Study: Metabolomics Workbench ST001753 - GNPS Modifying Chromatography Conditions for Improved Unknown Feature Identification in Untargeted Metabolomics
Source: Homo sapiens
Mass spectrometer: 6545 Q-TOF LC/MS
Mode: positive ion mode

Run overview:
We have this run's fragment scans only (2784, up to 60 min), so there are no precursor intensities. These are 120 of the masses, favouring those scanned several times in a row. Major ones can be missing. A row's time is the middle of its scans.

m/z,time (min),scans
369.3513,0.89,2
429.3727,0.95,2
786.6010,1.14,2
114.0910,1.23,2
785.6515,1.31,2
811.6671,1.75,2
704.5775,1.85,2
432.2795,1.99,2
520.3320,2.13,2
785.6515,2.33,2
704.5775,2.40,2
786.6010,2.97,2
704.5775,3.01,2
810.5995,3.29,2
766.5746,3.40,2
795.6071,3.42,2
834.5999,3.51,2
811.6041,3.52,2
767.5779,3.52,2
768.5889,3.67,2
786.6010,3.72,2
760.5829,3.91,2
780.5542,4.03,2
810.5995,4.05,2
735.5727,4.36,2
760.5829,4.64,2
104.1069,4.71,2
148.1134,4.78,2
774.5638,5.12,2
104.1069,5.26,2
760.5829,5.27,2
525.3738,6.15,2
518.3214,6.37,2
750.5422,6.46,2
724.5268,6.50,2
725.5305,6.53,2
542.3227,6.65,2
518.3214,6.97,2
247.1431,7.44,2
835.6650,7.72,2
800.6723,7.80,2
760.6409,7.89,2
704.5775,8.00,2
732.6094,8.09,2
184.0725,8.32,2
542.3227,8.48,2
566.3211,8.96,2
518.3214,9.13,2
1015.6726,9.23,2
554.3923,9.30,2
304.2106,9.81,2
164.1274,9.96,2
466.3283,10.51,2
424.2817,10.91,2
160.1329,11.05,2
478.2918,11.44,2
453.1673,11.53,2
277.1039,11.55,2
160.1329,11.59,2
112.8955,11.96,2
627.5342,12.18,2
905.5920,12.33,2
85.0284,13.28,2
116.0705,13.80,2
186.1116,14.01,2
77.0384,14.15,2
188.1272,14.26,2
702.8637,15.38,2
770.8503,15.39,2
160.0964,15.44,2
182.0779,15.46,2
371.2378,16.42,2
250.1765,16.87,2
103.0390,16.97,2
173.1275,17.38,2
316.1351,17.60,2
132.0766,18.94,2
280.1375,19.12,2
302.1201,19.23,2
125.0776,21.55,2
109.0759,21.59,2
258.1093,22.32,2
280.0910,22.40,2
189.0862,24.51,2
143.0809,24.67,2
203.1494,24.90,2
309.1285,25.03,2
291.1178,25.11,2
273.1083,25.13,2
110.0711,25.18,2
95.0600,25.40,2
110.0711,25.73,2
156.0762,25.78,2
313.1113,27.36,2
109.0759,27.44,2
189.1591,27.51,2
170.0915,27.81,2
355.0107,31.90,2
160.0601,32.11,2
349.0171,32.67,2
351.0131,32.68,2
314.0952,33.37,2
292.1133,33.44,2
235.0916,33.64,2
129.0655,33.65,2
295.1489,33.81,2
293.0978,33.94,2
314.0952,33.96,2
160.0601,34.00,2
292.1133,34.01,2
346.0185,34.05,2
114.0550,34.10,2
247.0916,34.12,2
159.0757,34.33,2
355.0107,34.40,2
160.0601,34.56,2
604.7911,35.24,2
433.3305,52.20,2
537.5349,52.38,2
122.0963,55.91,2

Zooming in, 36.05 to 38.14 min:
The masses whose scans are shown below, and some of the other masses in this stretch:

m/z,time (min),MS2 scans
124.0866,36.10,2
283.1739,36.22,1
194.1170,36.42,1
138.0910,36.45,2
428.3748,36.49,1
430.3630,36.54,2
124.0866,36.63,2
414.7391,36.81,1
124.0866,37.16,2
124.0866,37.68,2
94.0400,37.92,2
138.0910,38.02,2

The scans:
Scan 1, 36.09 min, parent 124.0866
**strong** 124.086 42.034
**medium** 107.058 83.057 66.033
C6H10N3+; most likely C6H9N3 as [M+H]+. No structure assigned. (p = 0.98).
Assigned peaks: 42.034 C2H4N+ (C4H6N2 lost); 66.033 C4H4N+ (C2H6N2 lost); 124.086 C6H10N3+ (precursor)
Possible structures for C6H9N3 [M+H]+ (probability): 2,4,6-trimethyl-1,3,5-triazine, Cc1nc(C)nc(C)n1 (8%); Cyanomethine, Cc1cc(N)nc(C)n1 (8%); 2,5-dimethylpyrimidin-4-amine, Cc1ncc(C)c(N)n1 (3%); none of these (81%)

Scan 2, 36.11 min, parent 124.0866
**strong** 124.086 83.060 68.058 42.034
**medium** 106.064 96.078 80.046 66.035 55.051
Ion formula C6H10N3+; adduct and structure open. (p = 0.98).
Assigned peaks: 42.034 C2H4N+ (C4H6N2 lost); 66.035 C4H4N+ (C2H6N2 lost); 83.060 C4H7N2+ (C2H3N lost); 124.086 C6H10N3+ (precursor)

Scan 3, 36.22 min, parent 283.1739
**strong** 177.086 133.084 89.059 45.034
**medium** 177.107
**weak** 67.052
[M+H]+ of C12H26O7: Hexaethylene glycol, OCCOCCOCCOCCOCCOCCO. (p = 0.96). Class: Organooxygen compounds.
Assigned peaks: 45.034 C2H5O+; 89.059 C4H9O2+ (*CCOCCO)
Possible structures for C12H26O7 [M+H]+ (probability): Hexaethylene glycol, OCCOCCOCCOCCOCCOCCO (96%); none of these (4%)

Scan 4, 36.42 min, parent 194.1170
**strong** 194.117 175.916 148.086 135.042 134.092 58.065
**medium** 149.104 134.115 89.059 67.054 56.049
C11H16NO2+; most likely C11H15NO2 as [M+H]+. No structure assigned. Much of the strong signal is not assigned to this ion.

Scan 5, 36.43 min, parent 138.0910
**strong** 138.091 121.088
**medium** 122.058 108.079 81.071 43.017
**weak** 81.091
Ion formula C8H12NO+; adduct and structure open. (p = 1.00).
Assigned peaks: 43.017 C2H3O+ (C6H9N lost); 81.071 C6H9+ (C2H3NO lost); 121.088 C8H11N+•; 138.091 C8H12NO+ (precursor)
Possible structures (probability): 1-hydroxy-3,4,5-trimethylpyridin-1-ium, Cc1c[n+](O)cc(C)c1C as [M]+ (12%); 1-hydroxy-2,4,6-trimethylpyridin-1-ium, Cc1cc(C)[n+](O)c(C)c1 as [M]+ (12%); 1-hydroxy-2,3,5-trimethylpyridin-1-ium, Cc1cc(C)c(C)[n+](O)c1 as [M]+ (4%); 2,3,4-trimethyl-1-oxidopyridin-1-ium, Cc1cc[n+]([O-])c(C)c1C as [M+H]+ (3%); none of these (69%)

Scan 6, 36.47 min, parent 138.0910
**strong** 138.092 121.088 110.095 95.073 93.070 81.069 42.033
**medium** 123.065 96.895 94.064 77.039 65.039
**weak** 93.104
Ion formula C8H12NO+; adduct and structure open. (p = 1.00).
Assigned peaks: 42.033 C2H4N+ (C6H8O lost); 65.039 C5H5+ (C3H7NO lost); 77.039 C6H5+ (C2H7NO lost); 81.069 C6H9+ (C2H3NO lost); 93.070 C7H9+ (CH3NO lost); 94.064 C6H8N+ (C2H4O lost); 121.088 C8H11N+•; 138.092 C8H12NO+ (precursor)
Possible structures (probability): 2,4,6-Trimethylpyridine 1-oxide, Cc1cc(C)[n+]([O-])c(C)c1 as [M+H]+ (24%); 1-hydroxy-2,4,5-trimethylpyridin-1-ium, Cc1cc(C)[n+](O)cc1C as [M]+ (13%); 1-hydroxy-2,3,6-trimethylpyridin-1-ium, Cc1ccc(C)[n+](O)c1C as [M]+ (9%); 1-hydroxy-2,3,4-trimethylpyridin-1-ium, Cc1cc[n+](O)c(C)c1C as [M]+ (7%); 2,3,5-trimethyl-1-oxidopyridin-1-ium, Cc1cc(C)c(C)[n+]([O-])c1 as [M+H]+ (4%); none of these (43%)

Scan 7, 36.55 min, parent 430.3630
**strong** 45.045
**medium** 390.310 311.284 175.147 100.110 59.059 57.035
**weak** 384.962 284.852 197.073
Ranked ion formulas (unconfirmed): C23H48N3O4+ 0.08.

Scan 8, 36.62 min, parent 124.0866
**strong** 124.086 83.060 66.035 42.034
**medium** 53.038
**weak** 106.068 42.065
Ion formula C6H10N3+; adduct and structure open. (p = 0.98).
Assigned peaks: 42.034 C2H4N+ (C4H6N2 lost); 53.038 C4H5+ (C2H5N3 lost); 83.060 C4H7N2+ (C2H3N lost); 124.086 C6H10N3+ (precursor)

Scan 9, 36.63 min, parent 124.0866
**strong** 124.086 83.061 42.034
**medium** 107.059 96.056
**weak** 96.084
Ion formula C6H10N3+; adduct and structure open. (p = 1.00).
Assigned peaks: 42.034 C2H4N+ (C4H6N2 lost); 83.061 C4H7N2+ (C2H3N lost); 96.056 C4H6N3+ (C2H4 lost); 124.086 C6H10N3+ (precursor)

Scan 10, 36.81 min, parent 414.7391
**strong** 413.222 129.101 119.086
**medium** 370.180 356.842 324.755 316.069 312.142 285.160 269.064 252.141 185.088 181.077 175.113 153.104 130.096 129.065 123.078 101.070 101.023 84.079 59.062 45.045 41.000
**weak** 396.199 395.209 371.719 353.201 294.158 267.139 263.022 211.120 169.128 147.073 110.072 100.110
Low-mass fragments fit 129.065 C5H9N2O2+, 119.086 C9H11+, 101.070 C4H9N2O+, 101.023 C4H5O3+.

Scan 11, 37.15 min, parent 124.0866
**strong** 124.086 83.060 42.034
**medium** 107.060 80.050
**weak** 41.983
Ion formula C6H10N3+; adduct and structure open. (p = 1.00).
Assigned peaks: 42.034 C2H4N+ (C4H6N2 lost); 80.050 C5H6N+ (CH4N2 lost); 83.060 C4H7N2+ (C2H3N lost); 107.060 C6H7N2+ (NH3 lost); 124.086 C6H10N3+ (precursor)

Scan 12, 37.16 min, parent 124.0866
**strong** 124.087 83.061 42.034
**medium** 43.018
Ion formula C6H10N3+; adduct and structure open. (p = 0.98).
Assigned peaks: 42.034 C2H4N+ (C4H6N2 lost); 83.061 C4H7N2+ (C2H3N lost); 124.087 C6H10N3+ (precursor)

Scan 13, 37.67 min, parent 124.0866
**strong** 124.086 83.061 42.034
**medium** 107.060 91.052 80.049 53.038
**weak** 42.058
Ion formula C6H10N3+; adduct and structure open. (p = 1.00).
Assigned peaks: 42.034 C2H4N+ (C4H6N2 lost); 53.038 C4H5+ (C2H5N3 lost); 80.049 C5H6N+ (CH4N2 lost); 83.061 C4H7N2+ (C2H3N lost); 107.060 C6H7N2+ (NH3 lost); 124.086 C6H10N3+ (precursor)

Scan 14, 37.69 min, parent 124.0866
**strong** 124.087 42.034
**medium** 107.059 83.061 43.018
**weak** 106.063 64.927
C6H10N3+; most likely C6H9N3 as [M+H]+. No structure assigned. (p = 0.98).
Assigned peaks: 42.034 C2H4N+ (C4H6N2 lost); 83.061 C4H7N2+ (C2H3N lost); 124.087 C6H10N3+ (precursor)
Possible structures for C6H9N3 [M+H]+ (probability): 2,4,6-trimethyl-1,3,5-triazine, Cc1nc(C)nc(C)n1 (8%); Cyanomethine, Cc1cc(N)nc(C)n1 (8%); 2,5-dimethylpyrimidin-4-amine, Cc1ncc(C)c(N)n1 (3%); none of these (81%)

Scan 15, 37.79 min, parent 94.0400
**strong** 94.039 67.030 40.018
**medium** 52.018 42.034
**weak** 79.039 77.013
C4H4N3+; most likely C4H3N3 as [M+H]+. No structure assigned. (p = 0.99).
Assigned peaks: 40.018 C2H2N+ (C2H2N2 lost); 52.018 C3H2N+ (CH2N2 lost); 67.030 C3H3N2+ (HCN lost); 77.013 C4HN2+ (NH3 lost); 94.039 C4H4N3+ (precursor)

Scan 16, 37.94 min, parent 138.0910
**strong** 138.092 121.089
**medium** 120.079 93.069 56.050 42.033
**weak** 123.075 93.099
Ion formula C8H12NO+; adduct and structure open. (p = 1.00).
Assigned peaks: 42.033 C2H4N+ (C6H8O lost); 56.050 C3H6N+ (C5H6O lost); 93.069 C7H9+ (CH3NO lost); 121.089 C8H11N+•; 138.092 C8H12NO+ (precursor)

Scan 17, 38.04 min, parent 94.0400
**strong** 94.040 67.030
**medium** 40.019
C4H4N3+; most likely C4H3N3 as [M+H]+. No structure assigned. (p = 0.98).
Assigned peaks: 40.019 C2H2N+ (C2H2N2 lost); 67.030 C3H3N2+ (HCN lost); 94.040 C4H4N3+ (precursor)

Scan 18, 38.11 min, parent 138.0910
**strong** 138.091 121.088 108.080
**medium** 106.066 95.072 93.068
C8H12NO+; most likely C8H11NO as [M+H]+. No structure assigned. (p = 0.94).
Assigned peaks: 108.080 C7H10N+ (CH2O lost); 121.088 C8H11N+•; 138.091 C8H12NO+ (precursor)

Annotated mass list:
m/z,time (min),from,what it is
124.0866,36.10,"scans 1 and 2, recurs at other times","probably C6H9N3 [M+H]+ (perhaps background, or a peak's tail)"
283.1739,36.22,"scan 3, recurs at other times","Hexaethylene glycol, C12H26O7 [M+H]+, usually a lab contaminant (perhaps background, or a peak's tail)"
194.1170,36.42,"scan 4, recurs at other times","probably C11H15NO2 [M+H]+ (the spectrum may be mixed) (perhaps background, or a peak's tail)"
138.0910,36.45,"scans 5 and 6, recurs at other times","C8H12NO+ (perhaps background, or a peak's tail)"
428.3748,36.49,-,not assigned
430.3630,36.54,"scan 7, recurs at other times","not assigned (perhaps background, or a peak's tail)"
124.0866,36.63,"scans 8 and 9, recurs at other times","C6H10N3+ (perhaps background, or a peak's tail)"
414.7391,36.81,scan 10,not assigned
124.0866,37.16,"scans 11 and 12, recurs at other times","C6H10N3+ (perhaps background, or a peak's tail)"
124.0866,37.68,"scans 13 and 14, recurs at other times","probably C6H9N3 [M+H]+ (perhaps background, or a peak's tail)"
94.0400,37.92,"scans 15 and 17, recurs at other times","probably C4H3N3 [M+H]+ (perhaps background, or a peak's tail)"
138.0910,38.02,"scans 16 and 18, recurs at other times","probably C8H11NO [M+H]+ (perhaps background, or a peak's tail)"